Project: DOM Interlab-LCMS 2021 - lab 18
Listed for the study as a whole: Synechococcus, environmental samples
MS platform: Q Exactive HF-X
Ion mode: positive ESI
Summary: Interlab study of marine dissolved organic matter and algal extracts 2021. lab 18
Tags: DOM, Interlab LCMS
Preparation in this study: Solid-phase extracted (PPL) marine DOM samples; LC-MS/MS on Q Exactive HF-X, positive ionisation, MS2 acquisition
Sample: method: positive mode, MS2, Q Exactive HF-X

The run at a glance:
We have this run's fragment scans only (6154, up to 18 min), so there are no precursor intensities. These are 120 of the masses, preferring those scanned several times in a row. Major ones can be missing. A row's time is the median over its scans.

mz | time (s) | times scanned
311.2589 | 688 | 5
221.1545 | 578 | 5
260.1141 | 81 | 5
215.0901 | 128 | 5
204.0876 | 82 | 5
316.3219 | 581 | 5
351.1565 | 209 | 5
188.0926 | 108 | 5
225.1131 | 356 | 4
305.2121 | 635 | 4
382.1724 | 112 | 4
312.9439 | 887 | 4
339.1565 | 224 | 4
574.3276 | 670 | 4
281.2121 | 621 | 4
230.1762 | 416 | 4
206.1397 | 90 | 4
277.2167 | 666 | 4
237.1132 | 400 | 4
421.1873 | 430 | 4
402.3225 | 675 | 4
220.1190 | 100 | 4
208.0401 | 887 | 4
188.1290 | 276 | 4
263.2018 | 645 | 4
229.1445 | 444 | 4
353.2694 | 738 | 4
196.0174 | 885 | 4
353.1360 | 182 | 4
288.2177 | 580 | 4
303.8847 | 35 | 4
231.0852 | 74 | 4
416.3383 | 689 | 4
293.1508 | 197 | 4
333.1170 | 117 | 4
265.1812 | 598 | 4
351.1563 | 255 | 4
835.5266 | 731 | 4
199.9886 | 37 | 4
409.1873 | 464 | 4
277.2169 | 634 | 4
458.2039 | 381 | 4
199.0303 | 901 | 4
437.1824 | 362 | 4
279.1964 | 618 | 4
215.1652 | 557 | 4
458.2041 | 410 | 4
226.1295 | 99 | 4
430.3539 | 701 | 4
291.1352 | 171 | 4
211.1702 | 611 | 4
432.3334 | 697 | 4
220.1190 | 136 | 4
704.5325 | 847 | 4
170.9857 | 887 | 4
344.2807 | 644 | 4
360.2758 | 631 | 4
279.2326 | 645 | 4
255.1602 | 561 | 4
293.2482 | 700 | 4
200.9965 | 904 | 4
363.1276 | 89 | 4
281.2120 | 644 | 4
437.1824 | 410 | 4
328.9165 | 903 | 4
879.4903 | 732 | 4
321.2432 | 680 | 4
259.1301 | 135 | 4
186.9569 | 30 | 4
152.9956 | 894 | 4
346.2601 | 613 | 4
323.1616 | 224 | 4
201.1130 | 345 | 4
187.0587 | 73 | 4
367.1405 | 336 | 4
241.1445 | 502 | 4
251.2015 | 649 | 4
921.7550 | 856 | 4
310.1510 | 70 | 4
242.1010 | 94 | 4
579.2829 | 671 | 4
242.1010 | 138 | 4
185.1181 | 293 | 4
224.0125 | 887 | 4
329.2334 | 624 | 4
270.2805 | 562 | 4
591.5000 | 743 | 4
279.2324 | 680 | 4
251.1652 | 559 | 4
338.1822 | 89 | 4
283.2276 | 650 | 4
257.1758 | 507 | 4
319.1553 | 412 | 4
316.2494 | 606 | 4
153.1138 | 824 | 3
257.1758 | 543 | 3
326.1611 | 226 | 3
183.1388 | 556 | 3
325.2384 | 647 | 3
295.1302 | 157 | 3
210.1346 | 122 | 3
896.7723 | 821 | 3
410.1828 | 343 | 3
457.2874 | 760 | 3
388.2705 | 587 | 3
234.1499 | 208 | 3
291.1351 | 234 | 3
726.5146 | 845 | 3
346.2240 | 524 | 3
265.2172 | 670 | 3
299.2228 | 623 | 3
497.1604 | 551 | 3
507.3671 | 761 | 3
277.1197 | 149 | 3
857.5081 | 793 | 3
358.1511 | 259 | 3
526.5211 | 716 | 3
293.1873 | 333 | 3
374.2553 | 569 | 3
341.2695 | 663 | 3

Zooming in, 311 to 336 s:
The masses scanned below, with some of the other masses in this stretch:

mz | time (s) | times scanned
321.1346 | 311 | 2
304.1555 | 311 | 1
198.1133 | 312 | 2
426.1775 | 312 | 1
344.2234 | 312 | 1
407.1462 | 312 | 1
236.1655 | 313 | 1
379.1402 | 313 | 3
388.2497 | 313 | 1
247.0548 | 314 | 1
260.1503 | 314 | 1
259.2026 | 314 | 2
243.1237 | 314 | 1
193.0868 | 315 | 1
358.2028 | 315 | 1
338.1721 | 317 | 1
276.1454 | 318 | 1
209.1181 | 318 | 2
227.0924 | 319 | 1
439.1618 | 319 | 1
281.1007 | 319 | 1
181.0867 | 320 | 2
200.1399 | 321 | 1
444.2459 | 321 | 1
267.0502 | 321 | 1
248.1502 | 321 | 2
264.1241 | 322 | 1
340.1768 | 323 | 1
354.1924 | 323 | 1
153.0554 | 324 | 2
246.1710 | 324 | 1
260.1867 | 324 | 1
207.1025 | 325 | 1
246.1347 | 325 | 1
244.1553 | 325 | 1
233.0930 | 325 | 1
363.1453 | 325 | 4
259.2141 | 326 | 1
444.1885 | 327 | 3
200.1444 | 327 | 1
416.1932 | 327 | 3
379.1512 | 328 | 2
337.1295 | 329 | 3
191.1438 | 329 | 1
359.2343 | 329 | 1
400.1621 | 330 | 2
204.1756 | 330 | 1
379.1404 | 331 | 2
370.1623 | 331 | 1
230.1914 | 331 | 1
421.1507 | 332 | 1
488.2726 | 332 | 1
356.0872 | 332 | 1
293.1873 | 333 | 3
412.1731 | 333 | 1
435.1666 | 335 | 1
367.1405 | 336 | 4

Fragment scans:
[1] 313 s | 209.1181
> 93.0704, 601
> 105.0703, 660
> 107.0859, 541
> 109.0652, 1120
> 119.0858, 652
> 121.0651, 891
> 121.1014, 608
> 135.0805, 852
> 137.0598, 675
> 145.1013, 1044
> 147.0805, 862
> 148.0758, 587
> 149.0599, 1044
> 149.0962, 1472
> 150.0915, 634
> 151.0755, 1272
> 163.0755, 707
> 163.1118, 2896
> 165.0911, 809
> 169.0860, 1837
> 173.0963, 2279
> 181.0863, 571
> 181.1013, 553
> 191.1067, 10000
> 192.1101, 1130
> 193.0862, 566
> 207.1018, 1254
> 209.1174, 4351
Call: Composition C12H17O3+; not identified further. (p = 1.00).
Peaks:
- m/z 93.0704 C7H9+
- m/z 105.0703 C8H9+
- m/z 107.0859 C8H11+
- m/z 109.0652 C7H9O+
- m/z 119.0858 C9H11+ (C3H6O3 lost)
- m/z 121.0651 C8H9O+ (C4H8O2 lost)
- m/z 135.0805 C9H11O+ (C3H6O2 lost)
- m/z 137.0598 C8H9O2+ (C4H8O lost)
- m/z 145.1013 C11H13+ (CH2O2 + H2O lost)
- m/z 147.0805 C10H11O+ (C2H6O2 lost)
- m/z 149.0599 C9H9O2+ (C3H8O lost)
- m/z 149.0962 C10H13O+ (C2H4O2 lost)
- m/z 151.0755 C9H11O2+ (C3H6O lost)
- m/z 163.0755 C10H11O2+ (C2H6O lost)
- m/z 163.1118 C11H15O+ (CH2O2 lost)
- m/z 165.0911 C10H13O2+ (C2H4O lost)
- m/z 169.0860 C9H13O3+ (C3H4 lost)
- m/z 173.0963 C12H13O+ (2 H2O lost)
- m/z 181.0863 C10H13O3+ (C2H4 lost)
- m/z 191.1067 C12H15O2+ (H2O lost)
- m/z 193.0862 C11H13O3+ (CH4 lost)
- m/z 209.1174 precursor

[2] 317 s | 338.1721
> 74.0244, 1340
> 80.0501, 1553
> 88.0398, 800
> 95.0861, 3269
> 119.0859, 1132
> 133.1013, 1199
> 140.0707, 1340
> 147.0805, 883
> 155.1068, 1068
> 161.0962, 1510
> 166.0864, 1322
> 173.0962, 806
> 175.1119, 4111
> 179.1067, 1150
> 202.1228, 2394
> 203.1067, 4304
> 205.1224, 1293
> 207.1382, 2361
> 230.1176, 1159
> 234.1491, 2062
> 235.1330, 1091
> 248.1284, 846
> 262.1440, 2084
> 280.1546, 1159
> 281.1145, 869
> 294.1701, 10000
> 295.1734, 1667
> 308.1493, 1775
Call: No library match. Ranked ion formulas (unconfirmed): C16H24N3O5+ 0.45. Fragments with one fitting formula: 133.1013 C10H13+, 119.0859 C9H11+, 95.0861 C7H11+, 88.0398 C3H6NO2+, 80.0501 C5H6N+, 74.0244 C2H4NO2+.

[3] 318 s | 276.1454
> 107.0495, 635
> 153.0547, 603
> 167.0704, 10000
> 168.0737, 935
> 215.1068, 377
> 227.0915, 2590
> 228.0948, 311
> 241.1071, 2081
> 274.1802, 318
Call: Ion C12H22NO6+, likely [M+NH4]+ of C12H18O6; structure open. (p = 0.99).
Peaks:
- m/z 107.0495 C7H7O+
- m/z 167.0704 C9H11O3+
- m/z 227.0915 C11H15O5+
- m/z 241.1071 C12H17O5+ (H2O + NH3 lost)

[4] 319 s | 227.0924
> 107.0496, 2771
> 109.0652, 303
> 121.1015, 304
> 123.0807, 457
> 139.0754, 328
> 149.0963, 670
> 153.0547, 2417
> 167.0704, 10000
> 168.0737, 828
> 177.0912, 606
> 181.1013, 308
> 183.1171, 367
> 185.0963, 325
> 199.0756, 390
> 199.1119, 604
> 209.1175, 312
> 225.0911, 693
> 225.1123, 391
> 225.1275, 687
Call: Ion C11H15O5+, likely [M+H]+ of C11H14O5; structure open. (p = 0.87).
Peaks:
- m/z 107.0496 C7H7O+
- m/z 123.0807 C8H11O+
- m/z 149.0963 C10H13O+ (CH2O4 lost)
- m/z 153.0547 C8H9O3+ (C3H6O2 lost)
- m/z 167.0704 C9H11O3+ (C2H4O2 lost)

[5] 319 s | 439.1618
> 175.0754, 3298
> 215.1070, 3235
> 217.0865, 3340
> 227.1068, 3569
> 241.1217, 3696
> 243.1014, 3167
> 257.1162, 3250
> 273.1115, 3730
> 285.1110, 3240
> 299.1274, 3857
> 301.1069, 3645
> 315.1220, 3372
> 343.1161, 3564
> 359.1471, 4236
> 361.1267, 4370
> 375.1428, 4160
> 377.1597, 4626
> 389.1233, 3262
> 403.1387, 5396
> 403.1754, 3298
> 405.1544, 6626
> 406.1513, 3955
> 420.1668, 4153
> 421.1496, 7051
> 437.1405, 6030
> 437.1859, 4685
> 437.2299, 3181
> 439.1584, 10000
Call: Composition C21H27O10+; not identified further. (p = 0.93).
Peaks:
- m/z 175.0754 C11H11O2+
- m/z 215.1070 C14H15O2+
- m/z 217.0865 C13H13O3+
- m/z 227.1068 C15H15O2+
- m/z 241.1217 C16H17O2+
- m/z 243.1014 C15H15O3+
- m/z 273.1115 C16H17O4+
- m/z 299.1274 C18H19O4+
- m/z 301.1069 C17H17O5+
- m/z 315.1220 C18H19O5+
- m/z 375.1428 C20H23O7+ (CH2O2 + H2O lost)
- m/z 377.1597 C20H25O7+ (CH2O3 lost)
- m/z 389.1233 C20H21O8+
- m/z 403.1387 C21H23O8+ (2 H2O lost)
- m/z 421.1496 C21H25O9+ (H2O lost)
- m/z 439.1584 precursor

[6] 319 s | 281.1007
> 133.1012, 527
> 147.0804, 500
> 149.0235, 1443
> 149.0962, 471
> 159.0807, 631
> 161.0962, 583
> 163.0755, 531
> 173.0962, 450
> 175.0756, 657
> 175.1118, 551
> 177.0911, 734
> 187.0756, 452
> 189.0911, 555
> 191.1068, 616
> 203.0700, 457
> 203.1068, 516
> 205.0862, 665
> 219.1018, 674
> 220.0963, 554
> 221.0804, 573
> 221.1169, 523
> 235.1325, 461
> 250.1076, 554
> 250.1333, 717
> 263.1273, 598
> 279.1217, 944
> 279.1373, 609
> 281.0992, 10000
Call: Appears at about the same time as scan 3, and together they fit one molecule, C12H18O6, as [M+NH4]+ there and [M+Na]+ here. That would make the ion C12H18NaO6+.
Peaks:
- m/z 133.1012 C10H13+
- m/z 147.0804 C10H11O+
- m/z 149.0235 C8H5O3+
- m/z 149.0962 C10H13O+
- m/z 159.0807 C11H11O+
- m/z 161.0962 C11H13O+
- m/z 163.0755 C10H11O2+
- m/z 175.0756 C11H11O2+
- m/z 177.0911 C11H13O2+
- m/z 187.0756 C12H11O2+
- m/z 189.0911 C12H13O2+
- m/z 203.0700 C12H11O3+
- m/z 205.0862 C12H13O3+
- m/z 221.0804 C12H13O4+
- m/z 281.0992 precursor

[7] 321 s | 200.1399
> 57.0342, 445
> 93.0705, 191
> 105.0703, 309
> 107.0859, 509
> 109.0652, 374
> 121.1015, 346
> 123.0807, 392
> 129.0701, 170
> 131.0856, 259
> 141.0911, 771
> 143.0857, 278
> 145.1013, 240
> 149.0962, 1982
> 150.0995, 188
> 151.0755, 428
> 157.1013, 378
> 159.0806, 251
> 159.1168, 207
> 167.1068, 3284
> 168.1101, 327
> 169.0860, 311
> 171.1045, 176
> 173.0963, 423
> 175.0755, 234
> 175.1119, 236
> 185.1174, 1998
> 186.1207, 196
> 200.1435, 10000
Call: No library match. No formula scored well. Fragments with one fitting formula: 109.0652 C7H9O+, 107.0859 C8H11+, 105.0703 C8H9+, 93.0705 C7H9+, 57.0342 C3H5O+.

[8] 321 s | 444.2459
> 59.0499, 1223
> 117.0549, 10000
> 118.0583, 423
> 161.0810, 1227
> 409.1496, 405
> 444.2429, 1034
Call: Ion C18H38NO11+, likely [M+NH4]+ of C18H34O11; structure open. (p = 0.93). Likely class: Carboxylic acids and derivatives.
Peaks:
- m/z 59.0499 C3H7O+
- m/z 117.0549 C5H9O3+
- m/z 161.0810 C7H13O4+
- m/z 444.2429 precursor
Candidates for C18H34O11 [M+NH4]+, with the chance of each:
- COC(=O)COCCOCCOCCOCCOCCOCCOCC(=O)OC: 46%
- O=C(O)CCOCCOCCOCCOCCOCCOCCOCCC(=O)O: 5%
- not listed: 49%

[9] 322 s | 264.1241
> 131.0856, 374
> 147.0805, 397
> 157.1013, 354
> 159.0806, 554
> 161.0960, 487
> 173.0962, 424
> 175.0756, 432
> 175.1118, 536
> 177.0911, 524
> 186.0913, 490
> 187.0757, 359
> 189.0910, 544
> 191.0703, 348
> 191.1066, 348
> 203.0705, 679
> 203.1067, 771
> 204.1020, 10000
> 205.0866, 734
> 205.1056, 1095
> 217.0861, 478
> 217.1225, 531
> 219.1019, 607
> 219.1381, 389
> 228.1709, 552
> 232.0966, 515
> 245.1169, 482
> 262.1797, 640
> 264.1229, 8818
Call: Composition C14H18NO4+; not identified further. (p = 1.00).
Peaks:
- m/z 159.0806 C11H11O+
- m/z 161.0960 C11H13O+
- m/z 173.0962 C12H13O+ (C2H5NO3 lost)
- m/z 175.0756 C11H11O2+ (C3H7NO2 lost)
- m/z 175.1118 C12H15O+ (C2H3NO3 lost)
- m/z 177.0911 C11H13O2+ (C3H5NO2 lost)
- m/z 186.0913 C12H12NO+ (C2H6O3 lost)
- m/z 189.0910 C12H13O2+ (C2H5NO2 lost)
- m/z 203.0705 C12H11O3+ (C2H7NO lost)
- m/z 203.1067 C13H15O2+ (CH3NO2 lost)
- m/z 204.1020 C12H14NO2+ (C2H4O2 lost)
- m/z 205.0866 C12H13O3+ (C2H5NO lost)
- m/z 217.0861 C13H13O3+ (CH5NO lost)
- m/z 219.1019 C13H15O3+ (CH3NO lost)
- m/z 232.0966 C13H14NO3+ (CH4O lost)
- m/z 264.1229 precursor

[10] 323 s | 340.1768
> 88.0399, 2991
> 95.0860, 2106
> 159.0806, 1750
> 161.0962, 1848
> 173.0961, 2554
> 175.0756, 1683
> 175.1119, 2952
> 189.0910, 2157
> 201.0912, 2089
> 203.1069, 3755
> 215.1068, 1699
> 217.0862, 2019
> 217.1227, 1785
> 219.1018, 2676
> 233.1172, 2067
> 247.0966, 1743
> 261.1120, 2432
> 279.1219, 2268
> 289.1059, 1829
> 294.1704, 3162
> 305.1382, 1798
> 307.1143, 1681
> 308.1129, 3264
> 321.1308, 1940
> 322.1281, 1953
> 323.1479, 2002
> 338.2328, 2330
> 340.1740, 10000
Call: Composition C17H26NO6+; not identified further. (p = 0.98).
Peaks:
- m/z 88.0399 C3H6NO2+
- m/z 95.0860 C7H11+
- m/z 159.0806 C11H11O+
- m/z 161.0962 C11H13O+
- m/z 173.0961 C12H13O+
- m/z 175.0756 C11H11O2+
- m/z 175.1119 C12H15O+
- m/z 189.0910 C12H13O2+
- m/z 203.1069 C13H15O2+
- m/z 215.1068 C14H15O2+
- m/z 217.1227 C14H17O2+
- m/z 219.1018 C13H15O3+
- m/z 233.1172 C14H17O3+
- m/z 247.0966 C14H15O4+
- m/z 261.1120 C15H17O4+
- m/z 279.1219 C15H19O5+ (C2H7NO lost)
- m/z 294.1704 C16H24NO4+ (CH2O2 lost)
- m/z 305.1382 C17H21O5+ (H2O + NH3 lost)
- m/z 323.1479 C17H23O6+ (NH3 lost)
- m/z 340.1740 precursor

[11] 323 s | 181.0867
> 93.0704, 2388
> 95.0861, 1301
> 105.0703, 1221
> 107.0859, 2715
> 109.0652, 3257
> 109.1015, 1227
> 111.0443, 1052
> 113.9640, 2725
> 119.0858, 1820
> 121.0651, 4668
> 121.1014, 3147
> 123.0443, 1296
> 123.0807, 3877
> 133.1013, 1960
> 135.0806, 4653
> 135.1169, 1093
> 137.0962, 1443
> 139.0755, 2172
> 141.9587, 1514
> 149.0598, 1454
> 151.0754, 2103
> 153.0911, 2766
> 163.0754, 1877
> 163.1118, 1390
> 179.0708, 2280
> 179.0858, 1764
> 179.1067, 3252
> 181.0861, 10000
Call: Composition C10H13O3+; not identified further. (p = 1.00).
Peaks:
- m/z 93.0704 C7H9+ (C3H4O3 lost)
- m/z 95.0861 C7H11+ (C3H2O3 lost)
- m/z 105.0703 C8H9+ (C2H4O3 lost)
- m/z 107.0859 C8H11+ (C2H2O3 lost)
- m/z 109.0652 C7H9O+ (C3H4O2 lost)
- m/z 109.1015 C8H13+ (C2O3 lost)
- m/z 111.0443 C6H7O2+ (C4H6O lost)
- m/z 119.0858 C9H11+ (CH2O3 lost)
- m/z 121.0651 C8H9O+ (C2H4O2 lost)
- m/z 123.0443 C7H7O2+ (C3H6O lost)
- m/z 123.0807 C8H11O+ (C2H2O2 lost)
- m/z 135.0806 C9H11O+ (CH2O2 lost)
- m/z 137.0962 C9H13O+ (CO2 lost)
- m/z 139.0755 C8H11O2+ (C2H2O lost)
- m/z 149.0598 C9H9O2+ (CH4O lost)
- m/z 151.0754 C9H11O2+ (CH2O lost)
- m/z 153.0911 C9H13O2+ (CO lost)
- m/z 163.0754 C10H11O2+ (H2O lost)
- m/z 181.0861 precursor

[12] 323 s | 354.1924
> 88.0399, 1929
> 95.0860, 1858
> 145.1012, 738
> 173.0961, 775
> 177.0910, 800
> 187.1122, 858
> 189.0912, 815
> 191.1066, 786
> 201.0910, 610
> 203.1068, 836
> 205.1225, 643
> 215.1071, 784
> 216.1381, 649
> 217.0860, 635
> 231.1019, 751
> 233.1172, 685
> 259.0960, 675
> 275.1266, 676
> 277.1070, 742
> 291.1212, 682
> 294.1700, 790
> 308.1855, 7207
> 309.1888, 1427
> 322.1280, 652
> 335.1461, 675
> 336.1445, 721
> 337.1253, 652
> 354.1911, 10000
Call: Composition C18H28NO6+; not identified further. (p = 0.95).
Peaks:
- m/z 88.0399 C3H6NO2+
- m/z 95.0860 C7H11+
- m/z 145.1012 C11H13+
- m/z 173.0961 C12H13O+
- m/z 177.0910 C11H13O2+
- m/z 187.1122 C13H15O+
- m/z 189.0912 C12H13O2+
- m/z 191.1066 C12H15O2+
- m/z 203.1068 C13H15O2+
- m/z 205.1225 C13H17O2+
- m/z 216.1381 C14H18NO+
- m/z 233.1172 C14H17O3+
- m/z 259.0960 C15H15O4+
- m/z 277.1070 C15H17O5+
- m/z 294.1700 C16H24NO4+ (C2H4O2 lost)
- m/z 308.1855 C17H26NO4+ (CH2O2 lost)
- m/z 354.1911 precursor

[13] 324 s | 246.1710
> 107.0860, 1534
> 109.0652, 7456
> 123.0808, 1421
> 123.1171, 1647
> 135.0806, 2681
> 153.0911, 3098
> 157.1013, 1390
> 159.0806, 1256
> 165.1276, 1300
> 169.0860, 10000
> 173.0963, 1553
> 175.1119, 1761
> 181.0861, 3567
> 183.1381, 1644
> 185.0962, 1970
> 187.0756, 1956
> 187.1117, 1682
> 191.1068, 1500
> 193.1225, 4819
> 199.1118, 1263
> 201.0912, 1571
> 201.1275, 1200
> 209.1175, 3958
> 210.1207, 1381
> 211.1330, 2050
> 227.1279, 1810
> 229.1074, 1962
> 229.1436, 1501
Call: Composition C12H24NO4+; not identified further. (p = 0.99).
Peaks:
- m/z 107.0860 C8H11+
- m/z 109.0652 C7H9O+
- m/z 123.0808 C8H11O+
- m/z 123.1171 C9H15+
- m/z 135.0806 C9H11O+
- m/z 153.0911 C9H13O2+
- m/z 157.1013 C12H13+
- m/z 165.1276 C11H17O+
- m/z 169.0860 C9H13O3+
- m/z 175.1119 C12H15O+
- m/z 183.1381 C11H19O2+ (CH5NO2 lost)
- m/z 193.1225 C12H17O2+ (2 H2O + NH3 lost)
- m/z 211.1330 C12H19O3+ (H2O + NH3 lost)
- m/z 229.1436 C12H21O4+ (NH3 lost)

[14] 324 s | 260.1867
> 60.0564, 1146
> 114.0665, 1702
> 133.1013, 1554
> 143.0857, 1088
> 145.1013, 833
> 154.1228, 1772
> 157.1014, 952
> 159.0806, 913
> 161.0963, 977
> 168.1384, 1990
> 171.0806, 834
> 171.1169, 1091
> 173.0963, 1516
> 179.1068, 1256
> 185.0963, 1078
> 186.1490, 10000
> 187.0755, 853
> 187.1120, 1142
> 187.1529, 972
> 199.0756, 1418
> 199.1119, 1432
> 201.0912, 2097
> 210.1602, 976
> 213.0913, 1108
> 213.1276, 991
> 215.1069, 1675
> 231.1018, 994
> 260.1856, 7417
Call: Tentative composition C13H26NO4+. (p = 0.81).
Peaks:
- m/z 133.1013 C10H13+
- m/z 143.0857 C11H11+
- m/z 145.1013 C11H13+
- m/z 154.1228 C9H16NO+
- m/z 157.1014 C12H13+
- m/z 161.0963 C11H13O+
- m/z 168.1384 C10H18NO+ (C3H8O3 lost)
- m/z 171.1169 C13H15+
- m/z 179.1068 C11H15O2+
- m/z 186.1490 C10H20NO2+ (C3H6O2 lost)
- m/z 260.1856 precursor

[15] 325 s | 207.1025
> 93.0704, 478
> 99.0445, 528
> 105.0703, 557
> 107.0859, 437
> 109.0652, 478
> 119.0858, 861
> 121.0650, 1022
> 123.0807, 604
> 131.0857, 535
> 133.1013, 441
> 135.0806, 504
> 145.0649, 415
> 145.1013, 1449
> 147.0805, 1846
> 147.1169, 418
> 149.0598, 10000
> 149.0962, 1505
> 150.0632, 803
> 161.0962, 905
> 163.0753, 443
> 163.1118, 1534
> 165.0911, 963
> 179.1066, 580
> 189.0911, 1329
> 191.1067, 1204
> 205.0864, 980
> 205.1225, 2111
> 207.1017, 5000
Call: Composition C12H15O3+; not identified further. (p = 1.00).
Peaks:
- m/z 93.0704 C7H9+
- m/z 99.0445 C5H7O2+
- m/z 105.0703 C8H9+
- m/z 107.0859 C8H11+
- m/z 109.0652 C7H9O+ (C5H6O2 lost)
- m/z 119.0858 C9H11+ (C3H4O3 lost)
- m/z 121.0650 C8H9O+ (C4H6O2 lost)
- m/z 123.0807 C8H11O+ (C4H4O2 lost)
- m/z 131.0857 C10H11+ (C2H4O3 lost)
- m/z 133.1013 C10H13+ (C2H2O3 lost)
- m/z 135.0806 C9H11O+ (C3H4O2 lost)
- m/z 145.0649 C10H9O+ (C2H6O2 lost)
- m/z 145.1013 C11H13+ (CH2O3 lost)
- m/z 147.0805 C10H11O+ (C2H4O2 lost)
- m/z 149.0598 C9H9O2+ (C3H6O lost)
- m/z 149.0962 C10H13O+ (C2H2O2 lost)
- m/z 161.0962 C11H13O+ (CH2O2 lost)
- m/z 163.0753 C10H11O2+ (C2H4O lost)
- m/z 163.1118 C11H15O+ (CO2 lost)
- m/z 165.0911 C10H13O2+ (C2H2O lost)
- m/z 179.1066 C11H15O2+ (CO lost)
- m/z 189.0911 C12H13O2+ (H2O lost)
- m/z 207.1017 precursor

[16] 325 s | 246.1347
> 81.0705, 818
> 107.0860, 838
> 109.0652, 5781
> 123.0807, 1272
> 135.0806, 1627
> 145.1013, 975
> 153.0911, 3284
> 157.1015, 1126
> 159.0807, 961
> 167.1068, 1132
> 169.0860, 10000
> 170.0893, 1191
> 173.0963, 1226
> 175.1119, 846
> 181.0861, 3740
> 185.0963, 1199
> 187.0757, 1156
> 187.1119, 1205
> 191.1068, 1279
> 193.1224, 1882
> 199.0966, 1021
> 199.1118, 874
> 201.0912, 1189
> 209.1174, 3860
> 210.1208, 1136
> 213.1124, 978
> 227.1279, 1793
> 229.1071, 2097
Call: Ion C11H20NO5+, likely [M+NH4]+ of C11H16O5; structure open. (p = 0.98).
Peaks:
- m/z 81.0705 C6H9+
- m/z 107.0860 C8H11+
- m/z 109.0652 C7H9O+
- m/z 123.0807 C8H11O+
- m/z 135.0806 C9H11O+
- m/z 153.0911 C9H13O2+ (C2H7NO3 lost)
- m/z 167.1068 C10H15O2+ (CH5NO3 lost)
- m/z 169.0860 C9H13O3+ (C2H7NO2 lost)
- m/z 181.0861 C10H13O3+
- m/z 199.0966 C10H15O4+ (CH5NO lost)
- m/z 229.1071 C11H17O5+ (NH3 lost)

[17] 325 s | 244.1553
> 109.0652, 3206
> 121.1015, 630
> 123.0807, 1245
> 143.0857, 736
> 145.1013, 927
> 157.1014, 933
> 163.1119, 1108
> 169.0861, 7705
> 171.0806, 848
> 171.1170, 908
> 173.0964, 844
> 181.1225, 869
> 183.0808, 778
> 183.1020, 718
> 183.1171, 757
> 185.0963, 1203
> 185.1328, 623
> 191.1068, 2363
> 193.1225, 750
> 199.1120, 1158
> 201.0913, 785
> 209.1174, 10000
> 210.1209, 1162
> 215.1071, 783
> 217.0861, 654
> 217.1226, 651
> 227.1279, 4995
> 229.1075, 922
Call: Ion C12H22NO4+, likely [M+NH4]+ of C12H18O4; structure open. (p = 1.00).
Peaks:
- m/z 109.0652 C7H9O+
- m/z 123.0807 C8H11O+
- m/z 143.0857 C11H11+
- m/z 145.1013 C11H13+
- m/z 163.1119 C11H15O+
- m/z 169.0861 C9H13O3+ (C3H9NO lost)
- m/z 173.0964 C12H13O+
- m/z 181.1225 C11H17O2+ (CH5NO2 lost)
- m/z 183.1020 C10H15O3+ (C2H7NO lost)
- m/z 191.1068 C12H15O2+ (2 H2O + NH3 lost)
- m/z 209.1174 C12H17O3+ (H2O + NH3 lost)
- m/z 227.1279 C12H19O4+ (NH3 lost)

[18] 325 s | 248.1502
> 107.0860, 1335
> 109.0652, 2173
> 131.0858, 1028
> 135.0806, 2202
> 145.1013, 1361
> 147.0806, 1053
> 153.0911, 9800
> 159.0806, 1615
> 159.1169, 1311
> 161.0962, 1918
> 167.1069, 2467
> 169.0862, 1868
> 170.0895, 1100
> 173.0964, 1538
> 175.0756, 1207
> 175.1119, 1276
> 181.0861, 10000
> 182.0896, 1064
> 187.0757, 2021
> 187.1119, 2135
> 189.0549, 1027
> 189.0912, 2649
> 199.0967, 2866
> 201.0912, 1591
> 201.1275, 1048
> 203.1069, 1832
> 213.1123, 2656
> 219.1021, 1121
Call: Ion C11H22NO5+, likely [M+NH4]+ of C11H18O5; structure open. (p = 1.00).
Peaks:
- m/z 107.0860 C8H11+
- m/z 109.0652 C7H9O+
- m/z 131.0858 C10H11+
- m/z 135.0806 C9H11O+
- m/z 147.0806 C10H11O+
- m/z 153.0911 C9H13O2+
- m/z 159.0806 C11H11O+
- m/z 167.1069 C10H15O2+
- m/z 169.0862 C9H13O3+
- m/z 181.0861 C10H13O3+
- m/z 199.0967 C10H15O4+
- m/z 213.1123 C11H17O4+ (H2O + NH3 lost)

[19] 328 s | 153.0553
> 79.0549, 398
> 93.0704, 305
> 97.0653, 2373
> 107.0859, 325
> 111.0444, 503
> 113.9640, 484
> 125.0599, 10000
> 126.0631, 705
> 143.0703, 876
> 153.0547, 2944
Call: Composition C8H9O3+; not identified further. (p = 1.00).
Peaks:
- m/z 97.0653 C6H9O+ (C2O2 lost)
- m/z 111.0444 C6H7O2+ (C2H2O lost)
- m/z 125.0599 C7H9O2+ (CO lost)
- m/z 153.0547 precursor

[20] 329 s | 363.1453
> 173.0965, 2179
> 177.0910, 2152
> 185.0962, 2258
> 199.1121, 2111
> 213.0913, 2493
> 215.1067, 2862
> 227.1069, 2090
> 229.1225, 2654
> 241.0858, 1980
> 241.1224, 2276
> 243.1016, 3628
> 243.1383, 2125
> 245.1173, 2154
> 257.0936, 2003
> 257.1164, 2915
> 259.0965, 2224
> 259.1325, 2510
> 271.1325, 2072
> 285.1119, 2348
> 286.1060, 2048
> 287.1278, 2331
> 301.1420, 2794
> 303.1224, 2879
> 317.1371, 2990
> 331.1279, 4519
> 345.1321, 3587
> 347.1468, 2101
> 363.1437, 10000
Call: Ion C19H23O7+, likely [M+H]+ of C19H22O7; structure open. (p = 0.93).
Peaks:
- m/z 173.0965 C12H13O+
- m/z 177.0910 C11H13O2+
- m/z 185.0962 C13H13O+
- m/z 199.1121 C14H15O+
- m/z 213.0913 C14H13O2+
- m/z 215.1067 C14H15O2+
- m/z 227.1069 C15H15O2+
- m/z 229.1225 C15H17O2+
- m/z 241.0858 C15H13O3+
- m/z 241.1224 C16H17O2+
- m/z 243.1016 C15H15O3+
- m/z 243.1383 C16H19O2+
- m/z 245.1173 C15H17O3+
- m/z 257.1164 C16H17O3+
- m/z 259.0965 C15H15O4+
- m/z 259.1325 C16H19O3+
- m/z 271.1325 C17H19O3+ (C2H4O4 lost)
- m/z 285.1119 C17H17O4+ (C2H6O3 lost)
- m/z 286.1060 C13H18O7+•
- m/z 287.1278 C17H19O4+ (C2H4O3 lost)
- m/z 303.1224 C17H19O5+ (C2H4O2 lost)
- m/z 345.1321 C19H21O6+ (H2O lost)
- m/z 363.1437 precursor
Candidates for C19H22O7 [M+H]+, with the chance of each:
- Nagilactone C, CC(C)c1oc(=O)cc2c1C(O)C1OC(=O)C3(C)C(O)C4OC4C2(C)C13: 26%
- CC(CO)C1OC(=O)C=C2C3(C)CC4OC4C4(C)C(=O)OC(C34)C3OC213: 4%
- CC(O)(CO)C1OC(=O)C=C2C3(C)CC=CC4(C)C(=O)OC(C43)C3OC231: 3%
- not listed: 67%

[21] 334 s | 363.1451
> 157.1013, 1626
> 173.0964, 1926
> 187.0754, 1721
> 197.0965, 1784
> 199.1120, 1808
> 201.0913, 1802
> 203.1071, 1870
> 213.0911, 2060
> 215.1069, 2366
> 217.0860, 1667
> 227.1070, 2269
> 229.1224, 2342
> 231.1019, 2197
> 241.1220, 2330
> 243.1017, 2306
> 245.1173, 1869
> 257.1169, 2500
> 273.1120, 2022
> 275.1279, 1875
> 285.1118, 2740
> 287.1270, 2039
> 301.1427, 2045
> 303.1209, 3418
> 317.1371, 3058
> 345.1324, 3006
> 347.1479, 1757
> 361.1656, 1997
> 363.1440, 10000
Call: Ion C19H23O7+, likely [M+H]+ of C19H22O7; structure open. (p = 0.91).
Peaks:
- m/z 157.1013 C12H13+
- m/z 173.0964 C12H13O+
- m/z 187.0754 C12H11O2+
- m/z 197.0965 C14H13O+
- m/z 199.1120 C14H15O+
- m/z 201.0913 C13H13O2+
- m/z 203.1071 C13H15O2+
- m/z 213.0911 C14H13O2+
- m/z 215.1069 C14H15O2+
- m/z 217.0860 C13H13O3+
- m/z 227.1070 C15H15O2+
- m/z 229.1224 C15H17O2+
- m/z 231.1019 C14H15O3+
- m/z 241.1220 C16H17O2+
- m/z 243.1017 C15H15O3+
- m/z 245.1173 C15H17O3+
- m/z 257.1169 C16H17O3+
- m/z 273.1120 C16H17O4+ (C3H6O3 lost)
- m/z 275.1279 C16H19O4+ (C3H4O3 lost)
- m/z 285.1118 C17H17O4+ (C2H6O3 lost)
- m/z 287.1270 C17H19O4+ (C2H4O3 lost)
- m/z 301.1427 C18H21O4+ (CH2O3 lost)
- m/z 345.1324 C19H21O6+ (H2O lost)
- m/z 363.1440 precursor
Candidates for C19H22O7 [M+H]+, with the chance of each:
- Nagilactone C, CC(C)c1oc(=O)cc2c1C(O)C1OC(=O)C3(C)C(O)C4OC4C2(C)C13: 10%
- COC(=O)CC1OC(=O)C=C2C3(C)CCCC4(C)C(=O)OC(C43)C3OC213: 4%
- CC(CO)C1OC(=O)C=C2C3(C)CC4OC4C4(C)C(=O)OC(C34)C3OC213: 3%
- not listed: 83%

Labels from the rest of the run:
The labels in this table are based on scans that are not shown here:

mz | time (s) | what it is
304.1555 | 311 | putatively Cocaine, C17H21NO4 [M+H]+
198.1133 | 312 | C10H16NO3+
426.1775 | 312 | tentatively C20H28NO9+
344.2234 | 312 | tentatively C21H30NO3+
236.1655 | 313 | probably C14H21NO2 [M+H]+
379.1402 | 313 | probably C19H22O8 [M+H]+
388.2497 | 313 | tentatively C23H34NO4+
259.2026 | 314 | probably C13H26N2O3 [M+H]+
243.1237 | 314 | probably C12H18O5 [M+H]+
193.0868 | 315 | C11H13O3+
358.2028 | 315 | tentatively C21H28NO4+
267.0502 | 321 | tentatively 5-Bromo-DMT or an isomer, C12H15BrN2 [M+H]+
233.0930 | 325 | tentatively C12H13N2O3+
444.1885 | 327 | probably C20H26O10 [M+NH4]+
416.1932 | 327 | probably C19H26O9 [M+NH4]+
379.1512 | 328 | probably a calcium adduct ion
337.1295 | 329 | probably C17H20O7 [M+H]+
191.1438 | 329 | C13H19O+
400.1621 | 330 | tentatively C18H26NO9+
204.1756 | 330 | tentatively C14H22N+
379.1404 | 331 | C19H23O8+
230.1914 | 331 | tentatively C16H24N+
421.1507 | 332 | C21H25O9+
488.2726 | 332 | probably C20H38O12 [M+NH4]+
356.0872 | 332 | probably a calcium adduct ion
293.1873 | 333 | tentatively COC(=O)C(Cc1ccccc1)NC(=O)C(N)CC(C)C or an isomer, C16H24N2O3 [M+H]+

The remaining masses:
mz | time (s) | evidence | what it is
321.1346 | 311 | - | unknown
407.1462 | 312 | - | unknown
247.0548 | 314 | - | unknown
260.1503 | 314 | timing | probably [M+NH4]+ of the molecule that gives 243.1237 (C12H18O5)
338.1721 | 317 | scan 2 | unknown
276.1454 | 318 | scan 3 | probably C12H18O6 [M+NH4]+
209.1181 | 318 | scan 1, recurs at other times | C12H17O3+ (perhaps background, or a peak's tail)
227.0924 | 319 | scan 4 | probably C11H14O5 [M+H]+
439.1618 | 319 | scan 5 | C21H27O10+
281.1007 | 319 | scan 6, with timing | probably [M+Na]+ of the molecule that gives 276.1454 (C12H18O6)
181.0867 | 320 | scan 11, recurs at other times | C10H13O3+ (perhaps background, or a peak's tail)
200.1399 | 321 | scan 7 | unknown
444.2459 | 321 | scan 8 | probably C18H34O11 [M+NH4]+
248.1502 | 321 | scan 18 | probably C11H18O5 [M+NH4]+
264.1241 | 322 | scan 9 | C14H18NO4+
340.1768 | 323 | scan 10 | C17H26NO6+
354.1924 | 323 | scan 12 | C18H28NO6+
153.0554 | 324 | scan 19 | C8H9O3+
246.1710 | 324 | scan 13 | C12H24NO4+
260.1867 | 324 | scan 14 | tentatively C13H26NO4+
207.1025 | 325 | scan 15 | C12H15O3+
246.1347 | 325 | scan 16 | probably C11H16O5 [M+NH4]+
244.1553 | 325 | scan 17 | probably C12H18O4 [M+NH4]+
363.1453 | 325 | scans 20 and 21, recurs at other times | probably C19H22O7 [M+H]+ (perhaps background, or a peak's tail)
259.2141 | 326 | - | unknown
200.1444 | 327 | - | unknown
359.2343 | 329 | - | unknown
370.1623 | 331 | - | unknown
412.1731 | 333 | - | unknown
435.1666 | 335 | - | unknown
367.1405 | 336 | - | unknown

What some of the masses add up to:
- At 314 s, 2 masses probably come from one molecule, C12H18O5: 243.1237 [M+H]+ and 260.1503 [M+NH4]+.
- At 318 s, 2 masses probably come from one molecule, C12H18O6: 276.1454 [M+NH4]+ and 281.1007 [M+Na]+.